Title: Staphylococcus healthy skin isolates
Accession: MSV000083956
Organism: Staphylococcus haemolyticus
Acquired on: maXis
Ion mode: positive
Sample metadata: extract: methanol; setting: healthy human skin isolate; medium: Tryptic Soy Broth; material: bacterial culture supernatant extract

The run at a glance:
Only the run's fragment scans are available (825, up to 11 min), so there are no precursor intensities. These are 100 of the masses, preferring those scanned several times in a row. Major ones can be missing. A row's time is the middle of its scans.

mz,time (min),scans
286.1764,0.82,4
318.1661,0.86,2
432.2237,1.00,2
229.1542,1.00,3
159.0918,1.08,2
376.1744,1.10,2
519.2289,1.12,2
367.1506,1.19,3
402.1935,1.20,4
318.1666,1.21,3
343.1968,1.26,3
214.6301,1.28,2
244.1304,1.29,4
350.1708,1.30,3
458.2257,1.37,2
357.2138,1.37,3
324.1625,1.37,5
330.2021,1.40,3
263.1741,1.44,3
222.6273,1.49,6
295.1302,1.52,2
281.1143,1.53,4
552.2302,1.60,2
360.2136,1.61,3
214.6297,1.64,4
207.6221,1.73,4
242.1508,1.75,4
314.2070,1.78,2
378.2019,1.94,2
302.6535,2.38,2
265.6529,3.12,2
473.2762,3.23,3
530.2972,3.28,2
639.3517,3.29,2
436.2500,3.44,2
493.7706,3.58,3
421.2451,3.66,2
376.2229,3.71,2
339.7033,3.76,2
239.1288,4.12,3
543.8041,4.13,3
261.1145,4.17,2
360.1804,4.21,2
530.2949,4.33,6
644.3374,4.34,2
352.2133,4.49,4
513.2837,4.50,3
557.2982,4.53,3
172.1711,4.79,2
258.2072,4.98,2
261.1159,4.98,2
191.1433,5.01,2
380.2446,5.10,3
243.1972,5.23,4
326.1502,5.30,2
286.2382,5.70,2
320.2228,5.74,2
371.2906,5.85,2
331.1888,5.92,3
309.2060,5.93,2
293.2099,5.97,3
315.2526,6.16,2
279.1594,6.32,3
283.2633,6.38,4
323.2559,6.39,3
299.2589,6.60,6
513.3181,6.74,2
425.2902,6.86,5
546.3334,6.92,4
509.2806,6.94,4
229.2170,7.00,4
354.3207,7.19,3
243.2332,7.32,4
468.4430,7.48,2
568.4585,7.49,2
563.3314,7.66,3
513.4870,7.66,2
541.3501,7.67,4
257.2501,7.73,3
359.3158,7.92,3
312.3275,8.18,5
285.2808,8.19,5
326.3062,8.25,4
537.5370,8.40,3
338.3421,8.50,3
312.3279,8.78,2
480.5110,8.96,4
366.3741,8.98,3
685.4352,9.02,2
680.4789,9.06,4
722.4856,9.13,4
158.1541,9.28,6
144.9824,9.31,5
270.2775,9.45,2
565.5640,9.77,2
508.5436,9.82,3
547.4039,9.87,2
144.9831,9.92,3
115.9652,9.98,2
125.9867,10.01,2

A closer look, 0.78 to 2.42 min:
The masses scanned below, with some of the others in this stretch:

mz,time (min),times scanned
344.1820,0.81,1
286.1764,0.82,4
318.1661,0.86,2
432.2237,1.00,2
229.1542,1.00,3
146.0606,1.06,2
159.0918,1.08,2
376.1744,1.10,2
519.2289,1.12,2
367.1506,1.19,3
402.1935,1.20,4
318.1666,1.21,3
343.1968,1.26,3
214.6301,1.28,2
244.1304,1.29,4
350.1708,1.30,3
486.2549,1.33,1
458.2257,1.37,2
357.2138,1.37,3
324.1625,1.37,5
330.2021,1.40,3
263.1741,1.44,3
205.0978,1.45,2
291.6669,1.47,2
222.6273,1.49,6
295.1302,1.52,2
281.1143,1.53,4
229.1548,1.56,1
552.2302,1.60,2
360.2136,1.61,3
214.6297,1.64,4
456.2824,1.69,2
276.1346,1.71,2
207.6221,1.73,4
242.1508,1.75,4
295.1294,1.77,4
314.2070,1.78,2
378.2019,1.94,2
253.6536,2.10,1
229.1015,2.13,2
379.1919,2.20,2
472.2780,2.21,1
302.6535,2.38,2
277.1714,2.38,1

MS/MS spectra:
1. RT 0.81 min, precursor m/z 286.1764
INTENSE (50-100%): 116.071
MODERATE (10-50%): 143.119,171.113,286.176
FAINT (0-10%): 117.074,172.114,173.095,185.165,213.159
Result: Peaks explained: 171.113 C8H15N2O2+, 143.119 C7H15N2O+, 116.071 C5H10NO2+. Likely formula C13H23N3O4 ([M+H]+, ion C13H24N3O4+). Confidence 0.97. Likely class: Carboxylic acids and derivatives.
Structure candidates for C13H23N3O4 [M+H]+, most likely first:
Gly-Leu-Pro, CC(C)CC(NC(=O)CN)C(=O)N1CCCC1C(=O)O: 14%
Ala-Val-Pro, CC(N)C(=O)NC(C(=O)N1CCCC1C(=O)O)C(C)C: 9%
Gly-Ile-Pro, CCC(C)C(NC(=O)CN)C(=O)N1CCCC1C(=O)O: 6%
CC(C)CC(N)C(=O)NCC(=O)N1CCCC1C(=O)O: 6%
Val-Ala-Pro, CC(NC(=O)C(N)C(C)C)C(=O)N1CCCC1C(=O)O: 3%
not listed: 62%

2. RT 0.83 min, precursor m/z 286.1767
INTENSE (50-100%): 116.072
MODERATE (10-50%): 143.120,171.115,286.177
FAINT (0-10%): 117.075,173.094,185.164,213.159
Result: Likely formula C13H23N3O4 ([M+H]+, ion C13H24N3O4+). Confidence 0.97. Likely class: Carboxylic acids and derivatives.
Structure candidates for C13H23N3O4 [M+H]+, most likely first:
Gly-Leu-Pro, CC(C)CC(NC(=O)CN)C(=O)N1CCCC1C(=O)O: 14%
Ala-Val-Pro, CC(N)C(=O)NC(C(=O)N1CCCC1C(=O)O)C(C)C: 9%
Gly-Ile-Pro, CCC(C)C(NC(=O)CN)C(=O)N1CCCC1C(=O)O: 6%
CC(C)CC(N)C(=O)NCC(=O)N1CCCC1C(=O)O: 6%
Val-Ala-Pro, CC(NC(=O)C(N)C(C)C)C(=O)N1CCCC1C(=O)O: 3%
not listed: 62%

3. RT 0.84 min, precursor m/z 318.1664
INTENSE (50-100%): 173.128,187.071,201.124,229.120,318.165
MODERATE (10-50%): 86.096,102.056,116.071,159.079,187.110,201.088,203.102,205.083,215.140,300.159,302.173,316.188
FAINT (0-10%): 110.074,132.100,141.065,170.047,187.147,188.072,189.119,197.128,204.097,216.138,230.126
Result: Assigned product ions: 201.124 C9H17N2O3+, 173.128 C8H17N2O2+. Likely formula C13H23N3O6 ([M+H]+, ion C13H24N3O6+). Confidence 0.97.

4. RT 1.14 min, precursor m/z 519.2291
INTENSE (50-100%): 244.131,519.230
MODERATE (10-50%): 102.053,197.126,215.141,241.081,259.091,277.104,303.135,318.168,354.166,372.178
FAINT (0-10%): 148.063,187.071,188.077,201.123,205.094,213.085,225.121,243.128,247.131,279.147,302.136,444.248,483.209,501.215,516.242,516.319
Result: Peaks explained: 372.178 C16H26N3O7+, 197.126 C5H17N4O4+. Likely formula C21H34N4O11 ([M+H]+, ion C21H35N4O11+). Confidence 0.93. Likely class: Polypeptides.

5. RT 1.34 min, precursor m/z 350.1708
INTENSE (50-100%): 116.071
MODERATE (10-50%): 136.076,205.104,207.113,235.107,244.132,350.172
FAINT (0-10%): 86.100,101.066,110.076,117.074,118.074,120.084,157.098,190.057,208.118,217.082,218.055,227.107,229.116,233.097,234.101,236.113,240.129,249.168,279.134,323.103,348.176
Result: Likely formula C17H23N3O5 ([M+H]+, ion C17H24N3O5+). Confidence 0.94.
Structure candidates for C17H23N3O5 [M+H]+, most likely first:
Tyr-Ala-Pro, CC(NC(=O)C(N)Cc1ccc(O)cc1)C(=O)N1CCCC1C(=O)O: 24%
Ala-Tyr-Pro, CC(N)C(=O)NC(Cc1ccc(O)cc1)C(=O)N1CCCC1C(=O)O: 4%
not listed: 72%

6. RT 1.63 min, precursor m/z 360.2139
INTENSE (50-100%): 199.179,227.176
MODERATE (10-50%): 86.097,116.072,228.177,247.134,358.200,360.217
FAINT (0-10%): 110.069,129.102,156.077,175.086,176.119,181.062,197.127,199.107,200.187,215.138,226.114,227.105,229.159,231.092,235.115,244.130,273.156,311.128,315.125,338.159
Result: Assigned ions: 227.176 C12H23N2O2+, 199.179 C11H23N2O+, 116.072 C5H10NO2+. Likely formula C16H29N3O6 ([M+H]+, ion C16H30N3O6+). Confidence 0.96.
Structure candidates for C16H29N3O6 [M+H]+, most likely first:
Leu-Leu-Asp, CC(C)CC(N)C(=O)NC(CC(C)C)C(=O)NC(CC(=O)O)C(=O)O: 11%
Ile-Ile-Asp, CCC(C)C(N)C(=O)NC(C(=O)NC(CC(=O)O)C(=O)O)C(C)CC: 10%
Leu-Ile-Asp, CCC(C)C(NC(=O)C(N)CC(C)C)C(=O)NC(CC(=O)O)C(=O)O: 10%
Ile-Leu-Asp, CCC(C)C(N)C(=O)NC(CC(C)C)C(=O)NC(CC(=O)O)C(=O)O: 10%
not listed: 59%

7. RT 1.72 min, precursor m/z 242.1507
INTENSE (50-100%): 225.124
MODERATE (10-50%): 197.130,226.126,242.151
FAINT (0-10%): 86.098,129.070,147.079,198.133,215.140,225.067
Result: Precursor loses NH3 to 225.124, CH3NO to 197.130. Fragments: 225.124 C11H17N2O3+, 197.130 C10H17N2O2+. Likely CC(C)CC1NC(=O)C(CCC(N)=O)NC1=O or a close isomer (C11H19N3O3, [M+H]+). Confidence 0.72. Likely class: Carboxylic acids and derivatives.

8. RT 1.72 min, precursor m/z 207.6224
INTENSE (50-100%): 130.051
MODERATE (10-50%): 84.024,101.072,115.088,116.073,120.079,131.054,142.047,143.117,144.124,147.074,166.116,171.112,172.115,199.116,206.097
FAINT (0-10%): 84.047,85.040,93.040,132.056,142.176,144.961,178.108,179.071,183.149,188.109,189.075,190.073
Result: Unknown.

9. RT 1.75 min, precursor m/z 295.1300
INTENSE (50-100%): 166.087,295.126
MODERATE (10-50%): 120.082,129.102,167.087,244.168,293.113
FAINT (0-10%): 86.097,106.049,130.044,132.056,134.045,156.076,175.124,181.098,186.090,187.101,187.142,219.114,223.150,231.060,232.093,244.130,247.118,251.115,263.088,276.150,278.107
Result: Precursor loses C5H7NO3 to 166.087. Fragments: 166.087 C9H12NO2+, 129.102 C6H13N2O+, 120.082 C8H10N+. [M+H]+ of C14H18N2O5; best candidate, uncertain: Glutamylphenylalanine, NC(CCC(=O)NC(Cc1ccccc1)C(=O)O)C(=O)O. Confidence 0.58. Likely class: Carboxylic acids and derivatives.
Structure candidates for C14H18N2O5 [M+H]+, most likely first:
Glutamylphenylalanine, NC(CCC(=O)NC(Cc1ccccc1)C(=O)O)C(=O)O: 58%
not listed: 42%

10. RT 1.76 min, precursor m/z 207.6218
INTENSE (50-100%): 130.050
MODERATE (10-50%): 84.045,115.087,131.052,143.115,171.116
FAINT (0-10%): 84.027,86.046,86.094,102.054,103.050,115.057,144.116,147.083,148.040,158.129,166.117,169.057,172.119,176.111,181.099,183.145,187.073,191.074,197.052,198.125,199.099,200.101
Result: Not annotated.

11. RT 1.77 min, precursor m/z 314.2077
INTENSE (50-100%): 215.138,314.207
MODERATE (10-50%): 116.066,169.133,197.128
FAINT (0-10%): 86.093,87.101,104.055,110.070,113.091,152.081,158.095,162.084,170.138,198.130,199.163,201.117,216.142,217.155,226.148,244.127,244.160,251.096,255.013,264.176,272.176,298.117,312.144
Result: Fragments: 215.138 C10H19N2O3+, 197.128 C10H17N2O2+. Likely formula C15H27N3O4 ([M+H]+, ion C15H28N3O4+). Confidence 0.93.
Structure candidates for C15H27N3O4 [M+H]+, most likely first:
Pro-Val-Val, CC(C)C(NC(=O)C(NC(=O)C1CCCN1)C(C)C)C(=O)O: 52%
Val-Pro-Val, CC(C)C(N)C(=O)N1CCCC1C(=O)NC(C(=O)O)C(C)C: 5%
not listed: 43%

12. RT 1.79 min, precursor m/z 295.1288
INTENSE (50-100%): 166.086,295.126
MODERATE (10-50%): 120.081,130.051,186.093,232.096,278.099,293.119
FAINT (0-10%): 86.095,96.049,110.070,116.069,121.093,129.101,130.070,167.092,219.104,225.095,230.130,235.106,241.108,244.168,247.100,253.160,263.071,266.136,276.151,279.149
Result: Precursor loses C5H7NO3 to 166.086. Fragment formulas: 278.099 C14H16NO5+, 232.096 C13H14NO3+, 186.093 C12H12NO+, 166.086 C9H12NO2+, 130.051 C5H8NO3+, 120.081 C8H10N+. [M+H]+ of C14H18N2O5; best candidate, uncertain: Glutamylphenylalanine, NC(CCC(=O)NC(Cc1ccccc1)C(=O)O)C(=O)O. Confidence 0.58. Likely class: Carboxylic acids and derivatives.
Structure candidates for C14H18N2O5 [M+H]+, most likely first:
Glutamylphenylalanine, NC(CCC(=O)NC(Cc1ccccc1)C(=O)O)C(=O)O: 58%
not listed: 42%

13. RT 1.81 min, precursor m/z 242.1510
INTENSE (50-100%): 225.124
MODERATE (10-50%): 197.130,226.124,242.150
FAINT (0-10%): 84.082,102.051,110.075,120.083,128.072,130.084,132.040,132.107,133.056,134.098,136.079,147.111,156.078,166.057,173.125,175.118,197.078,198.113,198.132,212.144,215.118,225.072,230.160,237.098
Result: Precursor loses NH3 to 225.124, CH3NO to 197.130. Assigned ions: 225.124 C11H17N2O3+, 198.113 C10H16NO3+, 197.130 C10H17N2O2+, 128.072 C6H10NO2+. Tentatively CC(C)CC1NC(=O)C(CCC(N)=O)NC1=O or a related isomer (C11H19N3O3, [M+H]+). Confidence 0.67. Likely class: Carboxylic acids and derivatives.

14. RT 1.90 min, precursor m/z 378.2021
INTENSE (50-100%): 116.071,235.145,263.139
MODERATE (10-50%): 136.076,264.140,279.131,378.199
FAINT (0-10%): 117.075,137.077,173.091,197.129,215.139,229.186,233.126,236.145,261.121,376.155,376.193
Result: Tentatively Val-Tyr-Pro, CC(C)C(N)C(=O)NC(Cc1ccc(O)cc1)C(=O)N1CCCC1C(=O)O or a related isomer (C19H27N3O5, [M+H]+). Confidence 0.50. Likely class: Carboxylic acids and derivatives.
Structure candidates for C19H27N3O5 [M+H]+, most likely first:
Val-Tyr-Pro, CC(C)C(N)C(=O)NC(Cc1ccc(O)cc1)C(=O)N1CCCC1C(=O)O: 13%
Tyr-Val-Pro, CC(C)C(NC(=O)C(N)Cc1ccc(O)cc1)C(=O)N1CCCC1C(=O)O: 4%
not listed: 83%

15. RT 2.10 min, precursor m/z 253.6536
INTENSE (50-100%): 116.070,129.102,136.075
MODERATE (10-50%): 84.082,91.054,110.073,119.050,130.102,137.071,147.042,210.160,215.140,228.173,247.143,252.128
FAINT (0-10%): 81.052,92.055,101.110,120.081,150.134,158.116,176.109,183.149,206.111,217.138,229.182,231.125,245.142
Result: Unknown.

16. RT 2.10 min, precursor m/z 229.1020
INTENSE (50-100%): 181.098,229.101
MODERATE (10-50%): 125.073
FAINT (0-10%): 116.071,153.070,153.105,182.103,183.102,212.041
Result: Precursor loses CH4S to 181.098. Tentative composition C10H17N2O2S+. Confidence 0.68. Likely class: Carboxylic acids and derivatives.
Structure candidates for C10H16N2O2S [M+H]+, most likely first:
cyclo(methionylpropyl), CSCCC1NC(=O)C2CCCN2C1=O: 30%
not listed: 70%

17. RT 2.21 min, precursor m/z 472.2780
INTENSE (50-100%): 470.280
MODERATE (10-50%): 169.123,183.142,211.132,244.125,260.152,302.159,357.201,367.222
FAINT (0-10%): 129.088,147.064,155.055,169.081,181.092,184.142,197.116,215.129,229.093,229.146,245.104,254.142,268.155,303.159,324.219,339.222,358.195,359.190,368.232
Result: Ion formula C21H38N5O7+; adduct and structure open. This scan alone may not settle the call.

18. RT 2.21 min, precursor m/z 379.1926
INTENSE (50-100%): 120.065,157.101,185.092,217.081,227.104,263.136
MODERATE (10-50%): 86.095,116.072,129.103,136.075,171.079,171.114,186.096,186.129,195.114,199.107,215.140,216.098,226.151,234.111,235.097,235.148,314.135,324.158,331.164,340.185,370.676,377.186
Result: Likely formula C16H28N4O5 ([M+Na]+, ion C16H28N4NaO5+). This ion alone may not settle the call. Confidence 0.80.

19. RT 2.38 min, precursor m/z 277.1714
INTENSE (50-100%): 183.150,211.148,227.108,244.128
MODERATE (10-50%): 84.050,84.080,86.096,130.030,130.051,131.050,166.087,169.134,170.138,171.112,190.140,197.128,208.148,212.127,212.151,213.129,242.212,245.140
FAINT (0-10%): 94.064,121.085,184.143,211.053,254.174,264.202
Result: Fragments with one fitting formula: 121.085 C5H13O3+, 86.096 C5H12N+, 84.080 C5H10N+.

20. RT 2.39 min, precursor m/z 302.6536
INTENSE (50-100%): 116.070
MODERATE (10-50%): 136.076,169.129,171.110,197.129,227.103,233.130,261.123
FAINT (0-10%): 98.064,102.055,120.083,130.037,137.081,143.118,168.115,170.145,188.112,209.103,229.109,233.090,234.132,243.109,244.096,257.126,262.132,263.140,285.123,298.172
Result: Fragments with one fitting formula: 102.055 C4H8NO2+.

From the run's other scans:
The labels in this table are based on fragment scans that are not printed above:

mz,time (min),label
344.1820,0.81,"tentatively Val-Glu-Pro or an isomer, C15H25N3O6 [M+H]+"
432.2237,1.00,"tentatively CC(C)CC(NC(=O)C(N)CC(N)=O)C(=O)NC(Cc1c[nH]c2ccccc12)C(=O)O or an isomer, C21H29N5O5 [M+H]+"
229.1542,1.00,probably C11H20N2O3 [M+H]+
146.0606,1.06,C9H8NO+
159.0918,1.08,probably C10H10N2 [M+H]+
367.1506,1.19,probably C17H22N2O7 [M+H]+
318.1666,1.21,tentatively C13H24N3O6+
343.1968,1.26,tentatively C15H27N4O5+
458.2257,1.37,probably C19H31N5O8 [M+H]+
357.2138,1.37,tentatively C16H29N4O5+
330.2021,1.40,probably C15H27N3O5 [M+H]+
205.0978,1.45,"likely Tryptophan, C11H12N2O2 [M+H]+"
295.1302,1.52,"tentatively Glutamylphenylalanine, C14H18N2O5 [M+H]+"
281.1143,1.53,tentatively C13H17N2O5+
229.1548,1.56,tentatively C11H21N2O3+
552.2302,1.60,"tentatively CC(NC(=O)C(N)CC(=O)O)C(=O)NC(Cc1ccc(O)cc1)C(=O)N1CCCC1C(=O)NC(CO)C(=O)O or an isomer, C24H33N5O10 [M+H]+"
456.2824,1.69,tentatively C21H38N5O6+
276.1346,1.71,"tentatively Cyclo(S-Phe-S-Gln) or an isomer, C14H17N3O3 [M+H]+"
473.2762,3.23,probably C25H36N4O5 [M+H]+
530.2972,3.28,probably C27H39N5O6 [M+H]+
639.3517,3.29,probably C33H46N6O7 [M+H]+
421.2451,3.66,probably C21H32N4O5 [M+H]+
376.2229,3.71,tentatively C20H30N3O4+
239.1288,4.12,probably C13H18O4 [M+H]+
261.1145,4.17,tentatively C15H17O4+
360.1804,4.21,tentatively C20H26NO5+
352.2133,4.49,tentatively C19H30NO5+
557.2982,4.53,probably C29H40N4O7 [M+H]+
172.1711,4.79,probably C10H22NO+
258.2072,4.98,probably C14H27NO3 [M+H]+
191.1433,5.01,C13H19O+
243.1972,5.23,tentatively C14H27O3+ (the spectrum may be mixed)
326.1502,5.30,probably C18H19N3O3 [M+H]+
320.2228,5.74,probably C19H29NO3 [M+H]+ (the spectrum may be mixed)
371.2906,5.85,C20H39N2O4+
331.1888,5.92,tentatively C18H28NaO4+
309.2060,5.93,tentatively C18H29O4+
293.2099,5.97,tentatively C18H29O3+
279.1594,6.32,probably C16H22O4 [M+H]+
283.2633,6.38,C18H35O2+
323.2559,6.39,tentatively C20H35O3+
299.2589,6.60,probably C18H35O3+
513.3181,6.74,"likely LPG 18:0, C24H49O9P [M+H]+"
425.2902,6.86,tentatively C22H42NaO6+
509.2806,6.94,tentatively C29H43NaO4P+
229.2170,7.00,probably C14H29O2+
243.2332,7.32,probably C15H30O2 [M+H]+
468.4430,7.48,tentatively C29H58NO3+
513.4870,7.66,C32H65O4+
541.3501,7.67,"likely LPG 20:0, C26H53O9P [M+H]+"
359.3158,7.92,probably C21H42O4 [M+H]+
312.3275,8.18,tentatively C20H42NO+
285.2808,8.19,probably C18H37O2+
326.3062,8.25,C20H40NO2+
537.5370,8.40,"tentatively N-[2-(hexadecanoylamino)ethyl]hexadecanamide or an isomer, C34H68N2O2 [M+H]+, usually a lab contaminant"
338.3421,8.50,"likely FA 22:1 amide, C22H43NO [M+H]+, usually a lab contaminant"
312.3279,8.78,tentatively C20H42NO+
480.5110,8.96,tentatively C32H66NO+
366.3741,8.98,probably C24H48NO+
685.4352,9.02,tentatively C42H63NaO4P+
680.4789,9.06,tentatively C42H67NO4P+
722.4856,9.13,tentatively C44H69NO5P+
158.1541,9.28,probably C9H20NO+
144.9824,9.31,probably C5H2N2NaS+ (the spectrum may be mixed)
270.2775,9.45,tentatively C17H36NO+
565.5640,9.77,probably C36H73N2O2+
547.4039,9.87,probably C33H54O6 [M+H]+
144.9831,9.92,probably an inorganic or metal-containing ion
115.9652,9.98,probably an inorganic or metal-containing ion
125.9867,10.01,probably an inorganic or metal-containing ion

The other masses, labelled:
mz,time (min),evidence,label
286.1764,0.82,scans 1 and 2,probably C13H23N3O4 [M+H]+
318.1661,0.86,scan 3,probably C13H23N3O6 [M+H]+
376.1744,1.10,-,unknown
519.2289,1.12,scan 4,probably C21H34N4O11 [M+H]+
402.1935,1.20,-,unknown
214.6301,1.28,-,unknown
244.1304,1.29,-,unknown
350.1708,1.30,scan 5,probably C17H23N3O5 [M+H]+
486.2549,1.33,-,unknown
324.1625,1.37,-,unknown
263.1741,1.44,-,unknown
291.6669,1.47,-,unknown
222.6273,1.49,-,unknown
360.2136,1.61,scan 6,probably C16H29N3O6 [M+H]+
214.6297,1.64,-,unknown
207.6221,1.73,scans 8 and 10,unknown
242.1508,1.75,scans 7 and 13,"likely CC(C)CC1NC(=O)C(CCC(N)=O)NC1=O or an isomer, C11H19N3O3 [M+H]+"
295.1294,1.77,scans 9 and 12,"tentatively Glutamylphenylalanine, C14H18N2O5 [M+H]+"
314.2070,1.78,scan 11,probably C15H27N3O4 [M+H]+
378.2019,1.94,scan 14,"tentatively Val-Tyr-Pro or an isomer, C19H27N3O5 [M+H]+"
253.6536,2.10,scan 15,unknown
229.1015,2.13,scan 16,tentatively C10H17N2O2S+
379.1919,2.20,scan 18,probably C16H28N4O5 [M+Na]+
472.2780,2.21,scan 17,probably C21H38N5O7+
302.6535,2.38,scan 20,unknown
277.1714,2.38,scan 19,unknown
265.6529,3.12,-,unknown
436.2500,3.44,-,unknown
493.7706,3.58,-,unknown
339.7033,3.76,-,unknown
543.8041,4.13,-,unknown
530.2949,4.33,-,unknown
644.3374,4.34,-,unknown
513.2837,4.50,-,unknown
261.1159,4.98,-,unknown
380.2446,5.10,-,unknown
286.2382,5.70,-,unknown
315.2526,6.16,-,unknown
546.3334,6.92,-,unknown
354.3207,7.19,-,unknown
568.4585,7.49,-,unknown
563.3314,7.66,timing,probably [M+Na]+ of the molecule that gives 541.3501 (likely LPG 20:0)
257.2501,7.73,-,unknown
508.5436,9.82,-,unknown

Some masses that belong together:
- At 7.67 min, 2 masses probably come from one molecule, likely LPG 20:0 (C26H53O9P): 541.3501 [M+H]+ and 563.3314 [M+Na]+.